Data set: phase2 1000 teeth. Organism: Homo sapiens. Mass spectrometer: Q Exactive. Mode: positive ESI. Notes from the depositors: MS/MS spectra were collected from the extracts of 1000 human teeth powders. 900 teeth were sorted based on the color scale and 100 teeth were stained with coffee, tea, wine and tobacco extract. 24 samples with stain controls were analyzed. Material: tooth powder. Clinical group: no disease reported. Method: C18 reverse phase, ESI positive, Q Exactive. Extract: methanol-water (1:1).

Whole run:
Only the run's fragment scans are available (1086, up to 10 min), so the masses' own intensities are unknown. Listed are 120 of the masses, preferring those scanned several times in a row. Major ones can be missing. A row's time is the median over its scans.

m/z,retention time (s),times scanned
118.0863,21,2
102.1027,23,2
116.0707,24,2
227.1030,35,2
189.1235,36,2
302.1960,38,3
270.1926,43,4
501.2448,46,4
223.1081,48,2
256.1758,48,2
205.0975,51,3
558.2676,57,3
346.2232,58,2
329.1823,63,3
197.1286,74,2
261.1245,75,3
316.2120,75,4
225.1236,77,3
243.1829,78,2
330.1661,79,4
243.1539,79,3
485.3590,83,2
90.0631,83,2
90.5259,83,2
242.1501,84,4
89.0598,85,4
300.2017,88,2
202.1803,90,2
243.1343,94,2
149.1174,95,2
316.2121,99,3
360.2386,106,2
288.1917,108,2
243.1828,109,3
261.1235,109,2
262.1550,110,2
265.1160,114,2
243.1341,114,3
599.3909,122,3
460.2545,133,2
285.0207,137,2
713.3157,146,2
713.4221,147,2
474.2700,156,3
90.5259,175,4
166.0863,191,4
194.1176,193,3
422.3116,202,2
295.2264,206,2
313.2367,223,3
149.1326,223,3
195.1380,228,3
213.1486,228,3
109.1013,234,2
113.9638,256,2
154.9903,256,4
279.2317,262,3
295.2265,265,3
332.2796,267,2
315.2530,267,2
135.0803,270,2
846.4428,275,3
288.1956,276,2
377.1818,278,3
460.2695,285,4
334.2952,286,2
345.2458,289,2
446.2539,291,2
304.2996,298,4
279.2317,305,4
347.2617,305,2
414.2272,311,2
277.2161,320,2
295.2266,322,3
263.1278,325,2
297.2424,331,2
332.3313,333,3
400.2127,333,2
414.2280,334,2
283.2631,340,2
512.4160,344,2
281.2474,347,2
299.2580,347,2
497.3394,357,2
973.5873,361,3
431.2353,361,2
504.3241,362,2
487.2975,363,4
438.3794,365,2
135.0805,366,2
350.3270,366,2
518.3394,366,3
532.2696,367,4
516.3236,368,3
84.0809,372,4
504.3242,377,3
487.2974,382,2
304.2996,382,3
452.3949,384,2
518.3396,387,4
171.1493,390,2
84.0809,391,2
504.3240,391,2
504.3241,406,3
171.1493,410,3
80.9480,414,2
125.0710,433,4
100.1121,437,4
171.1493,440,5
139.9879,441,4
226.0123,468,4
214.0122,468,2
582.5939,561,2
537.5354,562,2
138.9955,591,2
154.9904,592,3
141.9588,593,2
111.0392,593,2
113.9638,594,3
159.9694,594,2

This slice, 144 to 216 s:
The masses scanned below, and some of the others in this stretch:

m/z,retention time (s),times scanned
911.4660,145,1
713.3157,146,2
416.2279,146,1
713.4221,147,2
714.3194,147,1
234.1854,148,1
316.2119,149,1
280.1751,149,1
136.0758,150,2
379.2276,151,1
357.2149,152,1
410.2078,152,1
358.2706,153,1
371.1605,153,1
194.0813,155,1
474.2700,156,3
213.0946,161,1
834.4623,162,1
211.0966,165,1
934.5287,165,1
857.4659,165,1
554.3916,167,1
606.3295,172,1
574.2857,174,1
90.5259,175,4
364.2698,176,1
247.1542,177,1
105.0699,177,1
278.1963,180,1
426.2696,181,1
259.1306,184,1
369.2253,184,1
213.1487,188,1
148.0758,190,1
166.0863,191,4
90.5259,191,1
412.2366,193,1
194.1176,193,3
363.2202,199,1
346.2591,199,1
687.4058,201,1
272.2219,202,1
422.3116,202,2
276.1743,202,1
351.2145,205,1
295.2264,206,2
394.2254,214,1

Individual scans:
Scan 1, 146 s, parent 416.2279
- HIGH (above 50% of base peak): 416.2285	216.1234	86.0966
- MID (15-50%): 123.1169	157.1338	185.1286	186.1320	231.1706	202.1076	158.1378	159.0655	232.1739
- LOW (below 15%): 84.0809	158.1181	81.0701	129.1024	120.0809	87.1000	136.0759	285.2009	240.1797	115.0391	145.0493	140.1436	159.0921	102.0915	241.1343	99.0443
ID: C20H34NO8+; most likely C20H33NO8 as [M+H]+. No structure assigned. This scan alone may not settle the call.
Ranked candidates for C20H33NO8 [M+H]+:
COC(=O)CCC(=O)OCCN1C(C)(C)CC(OC(=O)CCC(=O)O)CC1(C)C (in silico) (0.17)
other (0.83)
Annotated peaks:
416.2285 = C20H34NO8+ (precursor)
216.1234 = C10H18NO4+
202.1076 = C9H16NO4+
159.0655 = C7H11O4+
158.1181 = C8H16NO2+
145.0493 = C6H9O4+
140.1436 = C9H18N+
136.0759 = C8H10NO+
123.1169 = C9H15+
120.0809 = C8H10N+
115.0391 = C5H7O3+
102.0915 = C5H12NO+
99.0443 = C5H7O2+
86.0966 = C5H12N+
84.0809 = C5H10N+
81.0701 = C6H9+

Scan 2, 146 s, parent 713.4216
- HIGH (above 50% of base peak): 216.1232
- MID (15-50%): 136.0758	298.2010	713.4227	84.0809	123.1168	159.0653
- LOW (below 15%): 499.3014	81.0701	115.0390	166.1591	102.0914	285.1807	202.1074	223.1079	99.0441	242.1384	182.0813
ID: Fragments with one fitting formula: 166.1591 C11H20N+, 136.0758 C8H10NO+, 123.1168 C9H15+, 115.0390 C5H7O3+, 102.0914 C5H12NO+, 99.0441 C5H7O2+, 84.0809 C5H10N+, 81.0701 C6H9+. Tentative formulas, best first: C36H61N2O12+ 0.28.

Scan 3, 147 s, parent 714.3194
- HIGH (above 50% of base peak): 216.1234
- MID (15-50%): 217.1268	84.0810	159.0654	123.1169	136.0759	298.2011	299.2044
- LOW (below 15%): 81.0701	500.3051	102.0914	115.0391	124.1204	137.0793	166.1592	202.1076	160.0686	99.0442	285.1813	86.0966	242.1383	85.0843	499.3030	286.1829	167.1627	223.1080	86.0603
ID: Fragments with one fitting formula: 166.1592 C11H20N+, 136.0759 C8H10NO+, 123.1169 C9H15+, 115.0391 C5H7O3+, 102.0914 C5H12NO+, 99.0442 C5H7O2+, 86.0966 C5H12N+, 84.0810 C5H10N+, 81.0701 C6H9+.

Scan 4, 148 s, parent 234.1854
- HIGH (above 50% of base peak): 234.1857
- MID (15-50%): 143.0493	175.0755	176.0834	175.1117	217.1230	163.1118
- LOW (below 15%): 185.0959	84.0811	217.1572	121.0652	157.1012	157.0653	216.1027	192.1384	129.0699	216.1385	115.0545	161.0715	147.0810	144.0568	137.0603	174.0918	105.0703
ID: C15H24NO+; most likely C15H23NO as [M+H]+. No structure assigned.

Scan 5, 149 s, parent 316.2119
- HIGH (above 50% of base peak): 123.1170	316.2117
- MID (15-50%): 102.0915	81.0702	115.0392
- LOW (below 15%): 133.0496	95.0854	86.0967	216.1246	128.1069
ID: C16H30NO5+; most likely C16H29NO5 as [M+H]+. No structure assigned. Likely class: Fatty Acyls.
Ranked candidates for C16H29NO5 [M+H]+:
COC(=O)CCC(=O)OC1CC(C)(C)N(CCO)C(C)(C)C1 (in silico) (0.16)
COC(=O)CCC(=O)OCCN1C(C)(C)CC(O)CC1(C)C (0.06)
other (0.78)
Annotated peaks:
316.2117 = C16H30NO5+ (precursor)
133.0496 = C5H9O4+ (C11H21NO lost)
123.1170 = C9H15+ (C7H15NO5 lost)
115.0392 = C5H7O3+
102.0915 = C5H12NO+
95.0854 = C7H11+
86.0967 = C5H12N+
81.0702 = C6H9+

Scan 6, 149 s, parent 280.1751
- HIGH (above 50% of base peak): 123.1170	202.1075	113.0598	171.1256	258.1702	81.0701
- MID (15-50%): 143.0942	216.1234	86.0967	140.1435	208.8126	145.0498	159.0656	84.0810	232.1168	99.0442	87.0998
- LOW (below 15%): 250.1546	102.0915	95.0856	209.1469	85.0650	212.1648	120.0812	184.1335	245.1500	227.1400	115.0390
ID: The ion is C12H26NO6+. This scan alone may not settle the call.
Annotated peaks:
216.1234 = C10H18NO4+
202.1075 = C9H16NO4+
184.1335 = C10H18NO2+
145.0498 = C6H9O4+
123.1170 = C9H15+
115.0390 = C5H7O3+
113.0598 = C6H9O2+
99.0442 = C5H7O2+
95.0856 = C7H11+
85.0650 = C5H9O+ (C7H17NO5 lost)
81.0701 = C6H9+

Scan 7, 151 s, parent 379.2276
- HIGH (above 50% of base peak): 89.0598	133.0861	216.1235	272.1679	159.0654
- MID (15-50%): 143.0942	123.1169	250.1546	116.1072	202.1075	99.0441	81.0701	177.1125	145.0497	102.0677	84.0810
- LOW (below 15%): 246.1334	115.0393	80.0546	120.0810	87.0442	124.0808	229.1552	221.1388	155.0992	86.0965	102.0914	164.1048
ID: Fragments with one fitting formula: 133.0861 C6H13O3+, 123.1169 C9H15+, 120.0810 C8H10N+, 116.1072 C6H14NO+, 115.0393 C5H7O3+, 102.0914 C5H12NO+, 99.0441 C5H7O2+, 89.0598 C4H9O2+, 87.0442 C4H7O2+, 86.0965 C5H12N+, 84.0810 C5H10N+, 81.0701 C6H9+. Tentative formulas, best first: C17H35N2O5S+ 0.26.

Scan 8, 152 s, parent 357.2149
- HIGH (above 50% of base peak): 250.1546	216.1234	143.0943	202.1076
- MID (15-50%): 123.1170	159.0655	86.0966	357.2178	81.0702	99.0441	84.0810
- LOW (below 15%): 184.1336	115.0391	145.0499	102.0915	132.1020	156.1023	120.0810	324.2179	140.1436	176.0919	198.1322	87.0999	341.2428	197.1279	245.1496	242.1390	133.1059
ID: Fragments with one fitting formula: 156.1023 C8H14NO2+, 140.1436 C9H18N+, 132.1020 C6H14NO2+, 123.1170 C9H15+, 120.0810 C8H10N+, 115.0391 C5H7O3+, 102.0915 C5H12NO+, 99.0441 C5H7O2+, 86.0966 C5H12N+, 84.0810 C5H10N+, 81.0702 C6H9+.

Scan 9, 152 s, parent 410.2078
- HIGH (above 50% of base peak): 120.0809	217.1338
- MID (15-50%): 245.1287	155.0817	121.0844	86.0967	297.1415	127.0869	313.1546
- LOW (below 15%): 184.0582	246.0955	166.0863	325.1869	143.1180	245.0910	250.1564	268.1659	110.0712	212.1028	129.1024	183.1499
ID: Tentatively Pro-Phe-Phe, O=C(O)C(Cc1ccccc1)NC(=O)C(Cc1ccccc1)NC(=O)C1CCCN1 or a related isomer (C23H27N3O4, [M+H]+). Likely class: Carboxylic acids and derivatives.
Annotated peaks:
313.1546 = C18H21N2O3+ (C5H7NO lost)
245.1287 = C14H17N2O2+ (C9H11NO2 lost)
217.1338 = C13H17N2O+ (C10H11NO3 lost)
166.0863 = C9H12NO2+
155.0817 = C7H11N2O2+
143.1180 = C7H15N2O+
127.0869 = C6H11N2O+
120.0809 = C8H10N+
86.0967 = C5H12N+

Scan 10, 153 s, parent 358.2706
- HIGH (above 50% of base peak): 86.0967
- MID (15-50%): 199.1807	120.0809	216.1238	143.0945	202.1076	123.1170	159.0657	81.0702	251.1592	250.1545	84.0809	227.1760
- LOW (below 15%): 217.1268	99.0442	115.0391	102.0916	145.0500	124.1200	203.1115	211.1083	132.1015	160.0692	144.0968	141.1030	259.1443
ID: Tentatively Leu-Leu-Ile, CCC(C)C(NC(=O)C(CC(C)C)NC(=O)C(N)CC(C)C)C(=O)O or a related isomer (C18H35N3O4, [M+H]+).
Annotated peaks:
227.1760 = C12H23N2O2+ (C6H13NO2 lost)
216.1238 = C10H18NO4+ (C8H18N2 lost)
202.1076 = C9H16NO4+ (C9H20N2 lost)
199.1807 = C11H23N2O+ (C7H13NO3 lost)
159.0657 = C7H11O4+ (C11H25N3 lost)
145.0500 = C6H9O4+
132.1015 = C6H14NO2+
123.1170 = C9H15+
120.0809 = C8H10N+
115.0391 = C5H7O3+
102.0916 = C5H12NO+
99.0442 = C5H7O2+
86.0967 = C5H12N+
84.0809 = C5H10N+
81.0702 = C6H9+

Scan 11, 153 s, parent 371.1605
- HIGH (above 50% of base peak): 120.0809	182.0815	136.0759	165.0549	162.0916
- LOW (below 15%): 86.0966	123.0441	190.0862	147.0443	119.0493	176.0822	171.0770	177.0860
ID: Tentatively CC(=O)NC(Cc1ccccc1)C(=O)NC(Cc1ccc(O)cc1)C(=O)O or a related isomer (C20H22N2O5, [M+H]+). Likely class: Carboxylic acids and derivatives.
Annotated peaks:
190.0862 = C11H12NO2+ (C9H11NO3 lost)
182.0815 = C9H12NO3+ (C11H11NO2 lost)
171.0770 = C7H11N2O3+
165.0549 = C9H9O3+
162.0916 = C10H12NO+
147.0443 = C9H7O2+
136.0759 = C8H10NO+
123.0441 = C7H7O2+
120.0809 = C8H10N+
119.0493 = C8H7O+
86.0966 = C5H12N+

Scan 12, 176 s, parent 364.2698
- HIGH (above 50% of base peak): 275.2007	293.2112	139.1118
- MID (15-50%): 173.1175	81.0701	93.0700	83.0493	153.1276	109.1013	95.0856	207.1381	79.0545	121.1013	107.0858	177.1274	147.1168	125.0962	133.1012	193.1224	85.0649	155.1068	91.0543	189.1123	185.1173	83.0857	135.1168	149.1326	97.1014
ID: A weak lead: FA 18:1;O4, C18H34O6, [M+NH4]+.
Annotated peaks:
293.2112 = C18H29O3+
275.2007 = C18H27O2+
193.1224 = C12H17O2+
189.1123 = C9H17O4+ (C9H21NO2 lost)
185.1173 = C10H17O3+
177.1274 = C12H17O+
173.1175 = C9H17O3+ (C9H21NO3 lost)
155.1068 = C9H15O2+
153.1276 = C10H17O+
149.1326 = C11H17+
147.1168 = C11H15+
139.1118 = C9H15O+
135.1168 = C10H15+
133.1012 = C10H13+
125.0962 = C8H13O+
121.1013 = C9H13+
109.1013 = C8H13+
107.0858 = C8H11+
97.1014 = C7H13+
95.0856 = C7H11+
93.0700 = C7H9+
91.0543 = C7H7+
85.0649 = C5H9O+
83.0857 = C6H11+
83.0493 = C5H7O+
81.0701 = C6H9+
79.0545 = C6H7+

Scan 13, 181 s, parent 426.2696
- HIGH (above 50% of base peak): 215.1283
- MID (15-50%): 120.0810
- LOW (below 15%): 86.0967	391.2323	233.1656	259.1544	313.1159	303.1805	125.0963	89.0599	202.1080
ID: C19H40NO9+; most likely C19H36O9 as [M+NH4]+. No structure assigned.
Ranked candidates for C19H36O9 [M+NH4]+:
O=C(O)CCCCCCCC(=O)OCCOCCOCCOCCOCCO (in silico) (0.21)
other (0.79)
Annotated peaks:
391.2323 = C19H35O8+ (H2O + NH3 lost)
215.1283 = C11H19O4+

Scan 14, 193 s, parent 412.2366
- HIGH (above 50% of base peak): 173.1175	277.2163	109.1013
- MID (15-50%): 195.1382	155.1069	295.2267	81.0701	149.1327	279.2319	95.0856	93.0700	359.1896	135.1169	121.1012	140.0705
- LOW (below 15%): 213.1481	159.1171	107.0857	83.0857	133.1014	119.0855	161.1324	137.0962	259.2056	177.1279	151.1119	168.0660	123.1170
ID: C18H38NO7S+; most likely C18H34O7S as [M+NH4]+. No structure assigned.
Annotated peaks:
359.1896 = C18H31O5S+ (2 H2O + NH3 lost)
213.1481 = C12H21O3+
195.1382 = C12H19O2+
177.1279 = C12H17O+
173.1175 = C9H17O3+
168.0660 = C8H10NO3+
161.1324 = C12H17+
159.1171 = C12H15+
155.1069 = C9H15O2+
151.1119 = C10H15O+
149.1327 = C11H17+
137.0962 = C9H13O+
135.1169 = C10H15+
133.1014 = C10H13+
123.1170 = C9H15+
121.1012 = C9H13+
119.0855 = C9H11+
109.1013 = C8H13+
107.0857 = C8H11+
95.0856 = C7H11+
93.0700 = C7H9+
83.0857 = C6H11+
81.0701 = C6H9+

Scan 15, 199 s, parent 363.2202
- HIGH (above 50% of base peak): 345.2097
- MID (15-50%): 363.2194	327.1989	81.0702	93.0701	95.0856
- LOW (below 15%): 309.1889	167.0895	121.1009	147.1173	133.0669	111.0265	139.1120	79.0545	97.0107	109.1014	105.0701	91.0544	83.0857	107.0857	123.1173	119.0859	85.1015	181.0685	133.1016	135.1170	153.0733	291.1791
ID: Best ion formula, uncertain: C18H35O5S+.
Annotated peaks:
363.2194 = C18H35O5S+ (precursor)
345.2097 = C18H33O4S+ (H2O lost)
327.1989 = C18H31O3S+ (2 H2O lost)
309.1889 = C18H29O2S+ (3 H2O lost)
291.1791 = C18H27OS+
181.0685 = C10H13OS+
167.0895 = C10H15S+
153.0733 = C9H13S+
147.1173 = C11H15+
139.1120 = C9H15O+
135.1170 = C10H15+
133.1016 = C10H13+
123.1173 = C9H15+
121.1009 = C9H13+
119.0859 = C9H11+
111.0265 = C6H7S+
109.1014 = C8H13+
107.0857 = C8H11+
105.0701 = C8H9+
97.0107 = C5H5S+
95.0856 = C7H11+
93.0701 = C7H9+
91.0544 = C7H7+
85.1015 = C6H13+
83.0857 = C6H11+
81.0702 = C6H9+
79.0545 = C6H7+

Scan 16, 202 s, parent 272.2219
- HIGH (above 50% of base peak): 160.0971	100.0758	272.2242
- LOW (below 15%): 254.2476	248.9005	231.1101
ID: Tentative formulas, best first: C15H30NO3+ 0.83. If right, neutral C15H29NO3, [M+H]+. Under C15H30NO3+: fragment formulas: 160.0971 C7H14NO3+, 100.0758 C5H10NO+.

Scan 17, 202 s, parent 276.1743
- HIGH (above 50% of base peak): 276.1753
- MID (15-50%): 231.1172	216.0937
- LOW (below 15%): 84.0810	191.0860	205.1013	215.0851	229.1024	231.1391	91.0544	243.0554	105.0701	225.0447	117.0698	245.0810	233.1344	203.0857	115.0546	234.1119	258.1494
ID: Likely cyclobenzaprine, CN(C)CCC=C1c2ccccc2C=Cc2ccccc21 (C20H21N, [M+H]+). Likely class: Dibenzocycloheptenes.
Ranked candidates for C20H21N [M+H]+:
cyclobenzaprine, CN(C)CCC=C1c2ccccc2C=Cc2ccccc21 (0.74)
other (0.26)
Annotated peaks:
276.1753 = C20H22N+ (precursor)
231.1172 = C18H15+ (C2H7N lost)
216.0937 = C17H12+•
205.1013 = C16H13+ (C4H9N lost)
191.0860 = C15H11+ (C5H11N lost)
117.0698 = C9H9+ (C11H13N lost)
105.0701 = C8H9+ (C12H13N lost)
91.0544 = C7H7+ benzyl/tropylium
84.0810 = C5H10N+ (C15H12 lost)

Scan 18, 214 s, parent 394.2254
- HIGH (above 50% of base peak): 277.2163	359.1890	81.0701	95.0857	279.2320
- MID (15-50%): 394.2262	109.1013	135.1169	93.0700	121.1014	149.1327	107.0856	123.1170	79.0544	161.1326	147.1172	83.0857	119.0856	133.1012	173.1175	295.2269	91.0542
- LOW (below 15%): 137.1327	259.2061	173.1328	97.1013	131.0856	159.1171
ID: C18H36NO6S+; most likely C18H32O6S as [M+NH4]+. No structure assigned.
Annotated peaks:
394.2262 = C18H36NO6S+ (precursor)
359.1890 = C18H31O5S+ (H2O + NH3 lost)
295.2269 = C18H31O3+
173.1328 = C13H17+
173.1175 = C9H17O3+
161.1326 = C12H17+
159.1171 = C12H15+
149.1327 = C11H17+
147.1172 = C11H15+
137.1327 = C10H17+
135.1169 = C10H15+
133.1012 = C10H13+
131.0856 = C10H11+
123.1170 = C9H15+
121.1014 = C9H13+
119.0856 = C9H11+
109.1013 = C8H13+
107.0856 = C8H11+
97.1013 = C7H13+
95.0857 = C7H11+
93.0700 = C7H9+
91.0542 = C7H7+
83.0857 = C6H11+
81.0701 = C6H9+
79.0544 = C6H7+

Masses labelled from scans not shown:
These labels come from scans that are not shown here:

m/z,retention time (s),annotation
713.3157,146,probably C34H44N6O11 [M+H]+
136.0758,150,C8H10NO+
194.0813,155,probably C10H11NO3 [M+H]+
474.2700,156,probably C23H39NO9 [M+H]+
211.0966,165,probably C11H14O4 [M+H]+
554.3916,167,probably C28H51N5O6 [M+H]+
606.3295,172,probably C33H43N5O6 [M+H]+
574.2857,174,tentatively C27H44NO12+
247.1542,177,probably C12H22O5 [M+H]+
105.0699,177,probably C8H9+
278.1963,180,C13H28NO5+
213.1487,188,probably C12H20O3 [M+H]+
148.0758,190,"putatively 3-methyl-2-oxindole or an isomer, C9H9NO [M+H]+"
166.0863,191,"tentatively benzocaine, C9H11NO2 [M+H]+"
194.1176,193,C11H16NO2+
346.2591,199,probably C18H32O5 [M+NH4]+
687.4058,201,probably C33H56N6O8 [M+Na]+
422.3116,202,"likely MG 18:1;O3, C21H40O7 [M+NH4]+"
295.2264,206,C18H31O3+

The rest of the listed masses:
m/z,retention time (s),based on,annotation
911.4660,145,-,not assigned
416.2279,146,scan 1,probably C20H33NO8 [M+H]+
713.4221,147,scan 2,not assigned
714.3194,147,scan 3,not assigned
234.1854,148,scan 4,probably C15H23NO [M+H]+
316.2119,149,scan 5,probably C16H29NO5 [M+H]+
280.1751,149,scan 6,probably C12H26NO6+
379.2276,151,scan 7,not assigned
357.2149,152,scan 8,not assigned
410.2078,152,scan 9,"tentatively Pro-Phe-Phe or an isomer, C23H27N3O4 [M+H]+"
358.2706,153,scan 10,"tentatively Leu-Leu-Ile or an isomer, C18H35N3O4 [M+H]+"
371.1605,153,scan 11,"tentatively CC(=O)NC(Cc1ccccc1)C(=O)NC(Cc1ccc(O)cc1)C(=O)O or an isomer, C20H22N2O5 [M+H]+"
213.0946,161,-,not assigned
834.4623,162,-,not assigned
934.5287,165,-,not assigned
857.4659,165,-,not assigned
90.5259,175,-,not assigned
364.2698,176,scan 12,"tentatively FA 18:1;O4, C18H34O6 [M+NH4]+"
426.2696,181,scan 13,probably C19H36O9 [M+NH4]+
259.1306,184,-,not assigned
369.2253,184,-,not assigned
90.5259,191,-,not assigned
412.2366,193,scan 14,probably C18H34O7S [M+NH4]+
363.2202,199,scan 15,tentatively C18H35O5S+
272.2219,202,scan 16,not assigned
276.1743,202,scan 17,"likely cyclobenzaprine, C20H21N [M+H]+"
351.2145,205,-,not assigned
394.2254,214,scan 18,probably C18H32O6S [M+NH4]+